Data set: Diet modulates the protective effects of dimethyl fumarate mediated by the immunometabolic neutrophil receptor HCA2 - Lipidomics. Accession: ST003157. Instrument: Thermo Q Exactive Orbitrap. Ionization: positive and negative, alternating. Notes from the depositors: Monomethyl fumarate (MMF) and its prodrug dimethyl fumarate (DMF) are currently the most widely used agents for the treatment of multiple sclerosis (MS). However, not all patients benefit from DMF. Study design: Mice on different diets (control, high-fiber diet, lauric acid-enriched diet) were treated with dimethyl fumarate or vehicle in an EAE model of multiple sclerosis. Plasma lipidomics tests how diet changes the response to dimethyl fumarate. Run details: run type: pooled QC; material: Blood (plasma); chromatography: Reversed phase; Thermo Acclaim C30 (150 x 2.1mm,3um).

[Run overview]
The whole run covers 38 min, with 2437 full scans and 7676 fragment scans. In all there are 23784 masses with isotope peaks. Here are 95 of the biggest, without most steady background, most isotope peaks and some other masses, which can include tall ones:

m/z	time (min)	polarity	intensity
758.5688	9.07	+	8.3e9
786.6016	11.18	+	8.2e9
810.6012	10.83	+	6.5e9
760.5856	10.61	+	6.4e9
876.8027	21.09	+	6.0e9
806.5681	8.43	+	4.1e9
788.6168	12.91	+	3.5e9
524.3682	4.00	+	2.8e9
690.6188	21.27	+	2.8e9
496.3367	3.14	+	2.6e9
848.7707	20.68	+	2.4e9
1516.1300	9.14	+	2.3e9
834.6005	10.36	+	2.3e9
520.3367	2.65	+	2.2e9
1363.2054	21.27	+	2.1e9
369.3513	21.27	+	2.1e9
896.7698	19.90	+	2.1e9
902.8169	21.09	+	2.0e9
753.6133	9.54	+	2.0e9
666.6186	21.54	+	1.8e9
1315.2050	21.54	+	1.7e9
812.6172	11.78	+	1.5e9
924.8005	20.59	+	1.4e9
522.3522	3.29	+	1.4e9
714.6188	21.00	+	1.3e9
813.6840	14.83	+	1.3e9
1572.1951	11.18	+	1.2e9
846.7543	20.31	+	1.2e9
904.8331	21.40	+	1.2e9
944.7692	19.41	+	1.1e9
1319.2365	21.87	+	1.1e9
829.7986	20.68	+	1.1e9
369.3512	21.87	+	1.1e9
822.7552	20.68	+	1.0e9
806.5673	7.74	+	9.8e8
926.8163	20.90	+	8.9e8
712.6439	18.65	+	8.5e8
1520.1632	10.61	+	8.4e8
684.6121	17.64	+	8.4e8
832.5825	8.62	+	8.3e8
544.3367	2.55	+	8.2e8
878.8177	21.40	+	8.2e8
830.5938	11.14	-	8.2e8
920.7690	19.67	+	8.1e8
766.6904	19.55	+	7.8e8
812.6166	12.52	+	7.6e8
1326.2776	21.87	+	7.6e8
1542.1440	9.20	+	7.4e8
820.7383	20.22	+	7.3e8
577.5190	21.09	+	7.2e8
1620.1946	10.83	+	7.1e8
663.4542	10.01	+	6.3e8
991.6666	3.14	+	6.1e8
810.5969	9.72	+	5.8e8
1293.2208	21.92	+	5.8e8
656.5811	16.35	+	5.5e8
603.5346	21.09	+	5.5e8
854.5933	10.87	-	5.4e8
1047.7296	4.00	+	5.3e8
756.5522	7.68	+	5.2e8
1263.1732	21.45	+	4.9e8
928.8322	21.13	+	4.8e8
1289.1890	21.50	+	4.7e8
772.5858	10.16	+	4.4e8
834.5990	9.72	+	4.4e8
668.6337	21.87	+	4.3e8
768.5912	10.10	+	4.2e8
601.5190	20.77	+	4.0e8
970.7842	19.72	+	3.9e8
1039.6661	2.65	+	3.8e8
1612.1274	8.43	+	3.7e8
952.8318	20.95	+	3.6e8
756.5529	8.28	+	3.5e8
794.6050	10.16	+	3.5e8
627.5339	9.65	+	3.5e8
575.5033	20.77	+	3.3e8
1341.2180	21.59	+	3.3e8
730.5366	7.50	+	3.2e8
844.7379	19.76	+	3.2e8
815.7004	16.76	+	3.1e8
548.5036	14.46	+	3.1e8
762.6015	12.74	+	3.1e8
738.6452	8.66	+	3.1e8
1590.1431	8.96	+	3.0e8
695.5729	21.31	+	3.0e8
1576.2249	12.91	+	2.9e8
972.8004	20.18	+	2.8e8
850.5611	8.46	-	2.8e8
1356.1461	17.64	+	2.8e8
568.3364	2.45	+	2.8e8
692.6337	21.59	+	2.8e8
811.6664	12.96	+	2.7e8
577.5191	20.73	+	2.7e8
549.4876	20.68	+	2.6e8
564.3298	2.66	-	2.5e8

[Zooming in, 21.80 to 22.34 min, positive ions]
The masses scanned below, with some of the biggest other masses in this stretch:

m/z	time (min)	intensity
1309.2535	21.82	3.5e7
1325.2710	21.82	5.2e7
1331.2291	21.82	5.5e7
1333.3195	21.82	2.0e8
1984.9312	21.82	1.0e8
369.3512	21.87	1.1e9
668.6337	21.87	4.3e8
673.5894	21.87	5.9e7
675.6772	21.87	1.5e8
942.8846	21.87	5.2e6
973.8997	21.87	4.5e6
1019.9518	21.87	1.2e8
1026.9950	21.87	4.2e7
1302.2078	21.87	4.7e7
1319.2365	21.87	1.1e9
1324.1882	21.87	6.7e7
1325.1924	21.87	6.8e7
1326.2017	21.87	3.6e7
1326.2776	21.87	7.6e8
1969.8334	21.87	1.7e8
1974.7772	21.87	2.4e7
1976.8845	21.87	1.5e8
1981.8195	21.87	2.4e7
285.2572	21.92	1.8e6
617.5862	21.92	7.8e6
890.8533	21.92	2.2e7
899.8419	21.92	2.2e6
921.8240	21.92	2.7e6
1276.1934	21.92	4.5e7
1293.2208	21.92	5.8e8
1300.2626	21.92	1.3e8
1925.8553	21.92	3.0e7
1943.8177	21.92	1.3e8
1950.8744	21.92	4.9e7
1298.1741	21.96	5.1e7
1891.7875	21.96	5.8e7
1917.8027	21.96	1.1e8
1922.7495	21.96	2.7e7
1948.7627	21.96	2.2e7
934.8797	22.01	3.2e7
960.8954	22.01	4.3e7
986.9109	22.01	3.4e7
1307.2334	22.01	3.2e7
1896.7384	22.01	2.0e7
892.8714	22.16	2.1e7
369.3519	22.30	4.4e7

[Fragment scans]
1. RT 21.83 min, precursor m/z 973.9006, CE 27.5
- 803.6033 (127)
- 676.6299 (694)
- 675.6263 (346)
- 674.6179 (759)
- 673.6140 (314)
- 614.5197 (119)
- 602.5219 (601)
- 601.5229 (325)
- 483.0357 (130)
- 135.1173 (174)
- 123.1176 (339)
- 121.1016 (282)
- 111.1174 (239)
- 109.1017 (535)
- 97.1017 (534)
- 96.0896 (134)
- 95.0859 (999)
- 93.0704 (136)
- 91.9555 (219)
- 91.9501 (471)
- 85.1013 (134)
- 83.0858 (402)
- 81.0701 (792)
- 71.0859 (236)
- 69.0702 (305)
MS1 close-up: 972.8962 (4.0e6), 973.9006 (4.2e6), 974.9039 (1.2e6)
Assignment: Ion formula C62H118NO6+; adduct and structure open. (p = 0.97) Likely class: Glycerolipids. What was isolated is the M+1 isotope of that ion.

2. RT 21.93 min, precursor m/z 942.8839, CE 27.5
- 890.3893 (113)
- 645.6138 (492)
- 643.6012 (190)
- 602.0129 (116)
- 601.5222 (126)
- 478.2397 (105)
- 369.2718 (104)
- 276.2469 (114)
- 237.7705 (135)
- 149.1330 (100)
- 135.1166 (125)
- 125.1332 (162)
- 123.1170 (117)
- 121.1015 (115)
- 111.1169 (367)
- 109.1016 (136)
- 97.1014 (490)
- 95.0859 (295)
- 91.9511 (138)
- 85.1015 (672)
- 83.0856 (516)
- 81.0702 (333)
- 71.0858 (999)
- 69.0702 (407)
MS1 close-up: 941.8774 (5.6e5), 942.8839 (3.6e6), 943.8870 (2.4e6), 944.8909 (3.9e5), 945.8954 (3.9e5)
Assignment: Best ion formula, uncertain: C61H116NO5+. (p = 0.61)

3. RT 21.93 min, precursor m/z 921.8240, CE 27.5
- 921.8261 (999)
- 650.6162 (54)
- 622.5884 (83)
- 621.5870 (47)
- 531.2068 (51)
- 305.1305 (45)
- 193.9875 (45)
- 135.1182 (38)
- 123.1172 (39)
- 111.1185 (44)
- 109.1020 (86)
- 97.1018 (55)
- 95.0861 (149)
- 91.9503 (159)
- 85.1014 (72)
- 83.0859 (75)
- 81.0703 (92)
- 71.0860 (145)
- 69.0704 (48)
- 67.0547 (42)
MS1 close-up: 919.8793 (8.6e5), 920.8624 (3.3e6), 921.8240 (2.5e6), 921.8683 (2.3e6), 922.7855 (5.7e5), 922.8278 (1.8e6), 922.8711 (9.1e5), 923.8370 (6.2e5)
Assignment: Best ion formula, uncertain: C59H110NaO5+. Another ion of the same compound would help confirm this. (p = 0.64)

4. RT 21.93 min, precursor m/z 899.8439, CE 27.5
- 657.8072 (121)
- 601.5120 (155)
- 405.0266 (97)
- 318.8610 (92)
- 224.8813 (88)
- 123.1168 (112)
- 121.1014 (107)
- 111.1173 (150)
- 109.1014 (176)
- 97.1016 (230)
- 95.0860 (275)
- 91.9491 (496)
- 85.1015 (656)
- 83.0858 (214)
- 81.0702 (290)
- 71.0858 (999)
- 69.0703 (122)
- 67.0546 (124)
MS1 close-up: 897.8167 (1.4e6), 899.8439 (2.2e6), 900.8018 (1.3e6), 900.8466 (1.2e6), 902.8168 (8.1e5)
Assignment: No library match. No confident formula. Small ions: 97.1016 C7H13+, 95.0860 C7H11+, 85.1015 C6H13+, 81.0702 C6H9+, 71.0858 C5H11+.

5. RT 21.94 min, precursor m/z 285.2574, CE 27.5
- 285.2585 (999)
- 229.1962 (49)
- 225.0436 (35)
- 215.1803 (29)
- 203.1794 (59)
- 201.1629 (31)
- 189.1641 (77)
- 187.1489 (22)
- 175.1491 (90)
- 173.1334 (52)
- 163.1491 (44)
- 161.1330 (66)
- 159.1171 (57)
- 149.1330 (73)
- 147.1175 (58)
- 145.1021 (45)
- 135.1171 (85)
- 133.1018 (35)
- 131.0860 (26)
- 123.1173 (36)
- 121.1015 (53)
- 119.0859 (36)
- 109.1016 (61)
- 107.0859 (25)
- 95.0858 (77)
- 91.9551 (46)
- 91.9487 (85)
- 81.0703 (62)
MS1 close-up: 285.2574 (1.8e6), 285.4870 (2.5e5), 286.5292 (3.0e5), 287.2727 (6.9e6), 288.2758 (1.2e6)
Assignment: Fragments: 175.1491 C13H19+, 135.1171 C10H15+. [M+H-2H2O]+ of C21H36O2; best candidate, uncertain: pregnanediol, CC(O)C1CCC2C3CCC4CC(O)CCC4(C)C3CCC12C. (p = 0.51).
Ranked candidates for C21H36O2 [M+H-2H2O]+:
  pregnanediol, CC(O)C1CCC2C3CCC4CC(O)CCC4(C)C3CCC12C: 51%
  not listed: 49%

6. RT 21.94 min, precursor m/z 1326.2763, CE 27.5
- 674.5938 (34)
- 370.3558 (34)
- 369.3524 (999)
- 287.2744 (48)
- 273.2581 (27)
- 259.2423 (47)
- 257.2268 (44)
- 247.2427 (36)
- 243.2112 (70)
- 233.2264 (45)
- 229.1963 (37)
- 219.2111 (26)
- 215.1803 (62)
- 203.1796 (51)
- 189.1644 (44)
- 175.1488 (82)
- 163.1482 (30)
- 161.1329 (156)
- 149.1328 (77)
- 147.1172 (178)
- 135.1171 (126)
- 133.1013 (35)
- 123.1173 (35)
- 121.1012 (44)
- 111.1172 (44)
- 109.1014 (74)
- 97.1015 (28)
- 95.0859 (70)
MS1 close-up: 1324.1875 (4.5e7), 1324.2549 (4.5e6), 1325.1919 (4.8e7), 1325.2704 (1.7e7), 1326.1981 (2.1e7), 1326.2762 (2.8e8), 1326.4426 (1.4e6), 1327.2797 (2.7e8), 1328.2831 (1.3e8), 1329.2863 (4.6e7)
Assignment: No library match. No confident formula. Small ions: 161.1329 C12H17+, 149.1328 C11H17+, 147.1172 C11H15+, 135.1171 C10H15+, 109.1014 C8H13+.

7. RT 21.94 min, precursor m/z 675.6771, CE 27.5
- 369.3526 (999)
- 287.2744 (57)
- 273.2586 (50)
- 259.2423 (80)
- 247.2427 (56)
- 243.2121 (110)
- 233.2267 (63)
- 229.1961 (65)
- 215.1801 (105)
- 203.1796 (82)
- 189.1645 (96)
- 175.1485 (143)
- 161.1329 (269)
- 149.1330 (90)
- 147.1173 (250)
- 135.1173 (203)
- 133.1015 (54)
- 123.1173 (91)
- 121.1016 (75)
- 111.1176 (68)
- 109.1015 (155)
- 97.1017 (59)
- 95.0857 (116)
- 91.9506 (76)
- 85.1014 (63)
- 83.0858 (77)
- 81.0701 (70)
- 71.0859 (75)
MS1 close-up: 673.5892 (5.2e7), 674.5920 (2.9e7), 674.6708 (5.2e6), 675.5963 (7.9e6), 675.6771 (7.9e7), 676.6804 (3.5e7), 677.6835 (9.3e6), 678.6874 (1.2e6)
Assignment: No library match. Tentative formulas, best first: C44H87N2O2+ 0.47; C49H87+ 0.38. Small ions: 161.1329 C12H17+, 147.1173 C11H15+, 135.1173 C10H15+, 109.1015 C8H13+, 95.0857 C7H11+.

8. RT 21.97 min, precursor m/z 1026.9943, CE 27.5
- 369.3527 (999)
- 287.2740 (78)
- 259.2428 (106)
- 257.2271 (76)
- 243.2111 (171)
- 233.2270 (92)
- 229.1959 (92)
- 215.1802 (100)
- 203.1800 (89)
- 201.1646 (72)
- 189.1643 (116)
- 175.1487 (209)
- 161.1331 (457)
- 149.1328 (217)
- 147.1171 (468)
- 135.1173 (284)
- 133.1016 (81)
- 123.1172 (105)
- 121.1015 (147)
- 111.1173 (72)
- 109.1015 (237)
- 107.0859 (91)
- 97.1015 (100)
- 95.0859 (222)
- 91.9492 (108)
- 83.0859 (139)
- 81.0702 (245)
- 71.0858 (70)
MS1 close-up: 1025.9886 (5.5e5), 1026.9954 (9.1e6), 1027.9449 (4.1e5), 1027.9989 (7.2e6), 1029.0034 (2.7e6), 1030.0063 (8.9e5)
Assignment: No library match. No confident formula. Small ions: 161.1331 C12H17+, 147.1171 C11H15+, 135.1173 C10H15+, 109.1015 C8H13+, 81.0702 C6H9+.

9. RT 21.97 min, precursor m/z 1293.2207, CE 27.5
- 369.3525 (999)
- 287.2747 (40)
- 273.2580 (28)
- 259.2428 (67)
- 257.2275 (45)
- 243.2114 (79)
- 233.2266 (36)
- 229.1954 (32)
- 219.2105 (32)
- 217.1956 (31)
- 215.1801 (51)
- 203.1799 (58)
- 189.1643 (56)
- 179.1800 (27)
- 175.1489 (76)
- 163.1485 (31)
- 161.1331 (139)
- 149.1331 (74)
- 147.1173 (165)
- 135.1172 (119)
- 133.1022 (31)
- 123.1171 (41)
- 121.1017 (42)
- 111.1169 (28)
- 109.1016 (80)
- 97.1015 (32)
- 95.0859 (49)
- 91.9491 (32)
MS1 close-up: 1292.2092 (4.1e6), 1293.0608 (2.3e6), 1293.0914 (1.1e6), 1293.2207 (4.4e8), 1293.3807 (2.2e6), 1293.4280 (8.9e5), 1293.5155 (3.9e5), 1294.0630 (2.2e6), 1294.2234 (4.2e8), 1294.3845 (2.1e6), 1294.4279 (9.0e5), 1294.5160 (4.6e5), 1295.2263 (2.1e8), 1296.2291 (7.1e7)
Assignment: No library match. No confident formula. Small ions: 161.1331 C12H17+, 149.1331 C11H17+, 147.1173 C11H15+, 135.1172 C10H15+, 109.1016 C8H13+.

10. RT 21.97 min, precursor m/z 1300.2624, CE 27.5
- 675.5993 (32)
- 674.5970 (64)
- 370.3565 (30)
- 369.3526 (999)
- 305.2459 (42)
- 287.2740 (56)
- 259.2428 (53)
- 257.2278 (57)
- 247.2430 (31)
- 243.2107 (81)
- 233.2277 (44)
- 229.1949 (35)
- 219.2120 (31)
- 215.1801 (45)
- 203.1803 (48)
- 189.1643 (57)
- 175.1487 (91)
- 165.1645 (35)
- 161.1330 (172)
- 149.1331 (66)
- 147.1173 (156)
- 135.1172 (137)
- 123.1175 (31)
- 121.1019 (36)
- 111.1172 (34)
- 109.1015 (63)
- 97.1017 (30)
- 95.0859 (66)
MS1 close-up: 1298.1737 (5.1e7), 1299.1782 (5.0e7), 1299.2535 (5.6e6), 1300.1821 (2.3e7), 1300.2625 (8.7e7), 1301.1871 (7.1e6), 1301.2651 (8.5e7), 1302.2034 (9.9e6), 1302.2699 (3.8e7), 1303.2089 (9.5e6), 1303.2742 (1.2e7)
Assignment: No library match. No confident formula. Small ions: 161.1330 C12H17+, 149.1331 C11H17+, 147.1173 C11H15+, 135.1172 C10H15+, 95.0859 C7H11+.

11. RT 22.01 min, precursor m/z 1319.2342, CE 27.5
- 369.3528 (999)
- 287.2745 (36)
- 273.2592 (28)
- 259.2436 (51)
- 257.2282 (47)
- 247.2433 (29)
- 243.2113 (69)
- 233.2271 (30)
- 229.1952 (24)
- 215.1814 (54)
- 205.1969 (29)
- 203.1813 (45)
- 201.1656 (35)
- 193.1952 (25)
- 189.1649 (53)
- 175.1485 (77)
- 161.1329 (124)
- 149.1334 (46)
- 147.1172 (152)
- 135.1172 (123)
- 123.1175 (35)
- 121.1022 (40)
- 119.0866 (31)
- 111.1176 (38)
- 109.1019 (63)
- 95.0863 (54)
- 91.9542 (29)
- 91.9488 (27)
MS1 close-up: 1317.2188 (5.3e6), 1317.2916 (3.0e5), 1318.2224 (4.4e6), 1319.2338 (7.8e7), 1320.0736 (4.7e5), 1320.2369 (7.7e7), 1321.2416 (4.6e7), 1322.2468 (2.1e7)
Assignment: Probably CE 18:1, C45H78O2, as [2M+NH4]+. Another ion of the same compound would help confirm this. (p = 0.70)

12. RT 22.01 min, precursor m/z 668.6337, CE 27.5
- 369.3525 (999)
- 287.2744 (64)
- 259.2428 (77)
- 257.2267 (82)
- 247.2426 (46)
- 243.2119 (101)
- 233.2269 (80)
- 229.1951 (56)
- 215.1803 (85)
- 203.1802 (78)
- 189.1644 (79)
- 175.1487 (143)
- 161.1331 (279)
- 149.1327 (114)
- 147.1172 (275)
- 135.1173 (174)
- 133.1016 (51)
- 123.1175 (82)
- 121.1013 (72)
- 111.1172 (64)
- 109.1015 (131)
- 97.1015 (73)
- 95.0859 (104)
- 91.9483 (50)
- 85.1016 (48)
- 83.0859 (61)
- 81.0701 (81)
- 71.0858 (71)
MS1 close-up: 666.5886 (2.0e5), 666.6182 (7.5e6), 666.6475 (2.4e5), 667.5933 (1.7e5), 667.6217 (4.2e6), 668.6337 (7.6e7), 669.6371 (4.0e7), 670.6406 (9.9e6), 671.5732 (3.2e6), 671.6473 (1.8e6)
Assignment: Appears at about the same time as scan 11, and together they fit one molecule, C45H78O2, as [2M+NH4]+ there and [M+NH4]+ here. Fragments: 369.3525 C27H45+, 161.1331 C12H17+, 147.1172 C11H15+, 135.1173 C10H15+. Lipid: CE 18:1 (C45H78O2, [M+NH4]+). The chain is known only by its carbons and double bonds.

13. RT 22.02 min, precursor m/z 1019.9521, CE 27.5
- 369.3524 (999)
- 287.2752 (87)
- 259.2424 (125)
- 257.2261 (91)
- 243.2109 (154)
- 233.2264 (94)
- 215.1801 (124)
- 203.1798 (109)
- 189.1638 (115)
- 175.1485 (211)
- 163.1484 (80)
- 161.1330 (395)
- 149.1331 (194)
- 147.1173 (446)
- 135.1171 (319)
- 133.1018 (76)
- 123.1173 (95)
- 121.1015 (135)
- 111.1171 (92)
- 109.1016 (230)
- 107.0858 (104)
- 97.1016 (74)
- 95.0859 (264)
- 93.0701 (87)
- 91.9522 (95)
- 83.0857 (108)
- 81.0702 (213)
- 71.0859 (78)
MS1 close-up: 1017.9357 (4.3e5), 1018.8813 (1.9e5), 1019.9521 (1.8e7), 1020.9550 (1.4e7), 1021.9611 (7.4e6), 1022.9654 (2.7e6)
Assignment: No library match. No confident formula. Small ions: 161.1330 C12H17+, 147.1173 C11H15+, 135.1171 C10H15+, 109.1016 C8H13+, 95.0859 C7H11+.

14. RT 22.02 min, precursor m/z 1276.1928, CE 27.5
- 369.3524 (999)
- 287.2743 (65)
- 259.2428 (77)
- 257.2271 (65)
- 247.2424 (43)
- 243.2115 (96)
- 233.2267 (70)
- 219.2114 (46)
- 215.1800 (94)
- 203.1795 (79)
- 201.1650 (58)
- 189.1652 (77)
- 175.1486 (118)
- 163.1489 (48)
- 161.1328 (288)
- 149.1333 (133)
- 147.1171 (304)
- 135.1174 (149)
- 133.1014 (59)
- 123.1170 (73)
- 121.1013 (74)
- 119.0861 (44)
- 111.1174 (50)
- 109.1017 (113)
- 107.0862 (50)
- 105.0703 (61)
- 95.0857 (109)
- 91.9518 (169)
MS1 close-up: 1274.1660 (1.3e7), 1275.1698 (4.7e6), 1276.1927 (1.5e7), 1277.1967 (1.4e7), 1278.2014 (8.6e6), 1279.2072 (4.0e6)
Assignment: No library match. No confident formula. Small ions: 161.1328 C12H17+, 149.1333 C11H17+, 147.1171 C11H15+, 135.1174 C10H15+, 109.1017 C8H13+.

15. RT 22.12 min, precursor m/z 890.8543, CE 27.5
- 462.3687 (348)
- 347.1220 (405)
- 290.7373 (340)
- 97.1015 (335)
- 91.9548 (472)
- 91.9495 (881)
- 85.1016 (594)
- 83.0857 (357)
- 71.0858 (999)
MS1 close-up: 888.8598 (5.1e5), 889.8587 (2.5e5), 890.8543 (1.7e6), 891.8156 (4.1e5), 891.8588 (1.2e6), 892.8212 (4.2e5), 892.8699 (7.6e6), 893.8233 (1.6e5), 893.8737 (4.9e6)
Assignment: C57H112NO5+; most likely C57H108O5 as [M+NH4]+. No structure assigned. (p = 0.77) Likely class: Glycerolipids. This scan alone may not settle the call.

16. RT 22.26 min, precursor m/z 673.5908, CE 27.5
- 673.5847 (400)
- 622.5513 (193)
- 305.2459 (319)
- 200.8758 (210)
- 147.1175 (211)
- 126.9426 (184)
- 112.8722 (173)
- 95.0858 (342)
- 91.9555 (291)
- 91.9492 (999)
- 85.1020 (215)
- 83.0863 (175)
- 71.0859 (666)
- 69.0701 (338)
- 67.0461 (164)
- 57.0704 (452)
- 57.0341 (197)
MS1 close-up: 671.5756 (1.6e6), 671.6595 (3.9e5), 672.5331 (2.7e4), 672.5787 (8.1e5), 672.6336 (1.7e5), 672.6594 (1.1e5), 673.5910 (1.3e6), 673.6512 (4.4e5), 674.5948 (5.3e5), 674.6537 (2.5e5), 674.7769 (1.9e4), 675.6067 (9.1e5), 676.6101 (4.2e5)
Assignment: Best ion formula, uncertain: C47H77O2+. Another ion of the same compound would help confirm this. (p = 0.70)

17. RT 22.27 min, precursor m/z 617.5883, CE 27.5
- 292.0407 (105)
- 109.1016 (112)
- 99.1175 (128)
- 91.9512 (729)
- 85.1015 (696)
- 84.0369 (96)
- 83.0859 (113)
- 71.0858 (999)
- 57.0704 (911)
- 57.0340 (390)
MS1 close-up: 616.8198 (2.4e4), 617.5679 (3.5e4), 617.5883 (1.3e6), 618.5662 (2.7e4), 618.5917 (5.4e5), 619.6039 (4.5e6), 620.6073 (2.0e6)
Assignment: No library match. No confident formula. Small ions: 99.1175 C7H15+, 85.1015 C6H13+, 71.0858 C5H11+, 57.0704 C4H9+, 57.0340 C3H5O+.

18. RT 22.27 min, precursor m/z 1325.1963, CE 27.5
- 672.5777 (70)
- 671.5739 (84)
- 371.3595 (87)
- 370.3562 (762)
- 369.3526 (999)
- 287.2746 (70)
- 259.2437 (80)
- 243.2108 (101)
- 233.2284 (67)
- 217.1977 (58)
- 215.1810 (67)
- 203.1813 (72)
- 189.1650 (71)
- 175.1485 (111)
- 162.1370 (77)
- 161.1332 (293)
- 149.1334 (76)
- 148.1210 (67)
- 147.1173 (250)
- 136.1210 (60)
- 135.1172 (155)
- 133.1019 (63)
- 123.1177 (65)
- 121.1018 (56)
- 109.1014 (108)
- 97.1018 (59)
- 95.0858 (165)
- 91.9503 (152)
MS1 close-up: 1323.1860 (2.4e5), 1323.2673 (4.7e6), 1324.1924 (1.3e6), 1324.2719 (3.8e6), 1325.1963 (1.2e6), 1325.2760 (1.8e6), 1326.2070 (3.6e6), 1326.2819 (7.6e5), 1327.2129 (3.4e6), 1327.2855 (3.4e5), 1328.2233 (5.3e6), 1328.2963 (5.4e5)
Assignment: Best ion formula, uncertain: C90H156NaO4+. What was isolated is the M+1 isotope of that ion. (p = 0.72) The spectrum may be mixed.

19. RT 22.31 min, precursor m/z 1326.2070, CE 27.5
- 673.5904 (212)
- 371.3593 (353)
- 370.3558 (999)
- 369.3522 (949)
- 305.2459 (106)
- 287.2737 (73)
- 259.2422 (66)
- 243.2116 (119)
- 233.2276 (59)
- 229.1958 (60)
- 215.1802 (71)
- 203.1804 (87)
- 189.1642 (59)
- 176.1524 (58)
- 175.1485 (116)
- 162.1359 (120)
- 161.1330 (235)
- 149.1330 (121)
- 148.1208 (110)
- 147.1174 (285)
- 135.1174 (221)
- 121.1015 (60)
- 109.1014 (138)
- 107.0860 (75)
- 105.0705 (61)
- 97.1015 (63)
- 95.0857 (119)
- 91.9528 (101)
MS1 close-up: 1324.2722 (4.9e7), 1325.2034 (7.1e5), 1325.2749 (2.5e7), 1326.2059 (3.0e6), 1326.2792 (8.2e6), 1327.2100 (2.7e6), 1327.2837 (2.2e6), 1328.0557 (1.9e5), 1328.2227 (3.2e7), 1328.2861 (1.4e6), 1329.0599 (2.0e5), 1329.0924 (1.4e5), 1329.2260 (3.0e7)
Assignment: Best ion formula, uncertain: C90H156NaO4+. What was isolated is the M+2 isotope of that ion. (p = 0.50) The spectrum may be mixed.

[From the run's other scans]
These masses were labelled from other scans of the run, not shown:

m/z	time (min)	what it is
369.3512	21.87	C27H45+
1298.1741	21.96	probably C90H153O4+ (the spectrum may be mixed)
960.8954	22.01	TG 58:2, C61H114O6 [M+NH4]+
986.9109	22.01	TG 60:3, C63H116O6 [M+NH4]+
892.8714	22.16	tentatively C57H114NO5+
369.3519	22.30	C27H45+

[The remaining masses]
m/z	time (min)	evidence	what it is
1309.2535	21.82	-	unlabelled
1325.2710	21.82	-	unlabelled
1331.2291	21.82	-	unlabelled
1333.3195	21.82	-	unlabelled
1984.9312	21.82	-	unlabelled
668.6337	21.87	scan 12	CE 18:1, C45H78O2 [M+NH4]+
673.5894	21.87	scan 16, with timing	tentatively C47H77O2+, though it may just be [M+Na]+ of the molecule that gives 668.6337 (CE 18:1)
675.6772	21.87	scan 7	unlabelled
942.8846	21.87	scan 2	tentatively C61H116NO5+
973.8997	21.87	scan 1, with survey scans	probably an isotope peak of 972.8942
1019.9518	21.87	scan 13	unlabelled
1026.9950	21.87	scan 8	unlabelled
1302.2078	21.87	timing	probably [2M+H]+ of the molecule that gives 668.6337 (CE 18:1)
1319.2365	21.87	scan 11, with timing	probably [2M+NH4]+ of the molecule that gives 668.6337 (CE 18:1)
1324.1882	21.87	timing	probably [2M+Na]+ of the molecule that gives 668.6337 (CE 18:1)
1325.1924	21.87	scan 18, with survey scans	probably an isotope peak of 1324.1882
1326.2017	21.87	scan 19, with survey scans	probably an isotope peak of 1324.1882
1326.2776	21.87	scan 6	unlabelled
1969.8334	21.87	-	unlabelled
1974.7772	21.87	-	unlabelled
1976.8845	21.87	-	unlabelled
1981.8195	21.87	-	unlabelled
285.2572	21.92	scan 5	tentatively pregnanediol, C21H36O2 [M+H-2H2O]+
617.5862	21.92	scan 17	unlabelled
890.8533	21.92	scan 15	probably C57H108O5 [M+NH4]+
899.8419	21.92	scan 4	unlabelled
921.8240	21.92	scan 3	tentatively C59H110NaO5+
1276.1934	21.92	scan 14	unlabelled
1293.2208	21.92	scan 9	unlabelled
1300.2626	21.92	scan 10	unlabelled
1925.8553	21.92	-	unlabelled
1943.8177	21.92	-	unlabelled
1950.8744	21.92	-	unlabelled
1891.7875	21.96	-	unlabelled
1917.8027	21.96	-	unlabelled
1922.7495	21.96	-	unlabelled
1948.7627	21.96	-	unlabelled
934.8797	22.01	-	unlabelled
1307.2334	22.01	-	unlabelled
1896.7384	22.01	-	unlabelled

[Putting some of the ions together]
- At 21.87 min, 4 masses probably come from one molecule, CE 18:1 (C45H78O2): 668.6337 [M+NH4]+, 1302.2078 [2M+H]+, 1324.1882 [2M+Na]+ and 1319.2365 [2M+NH4]+.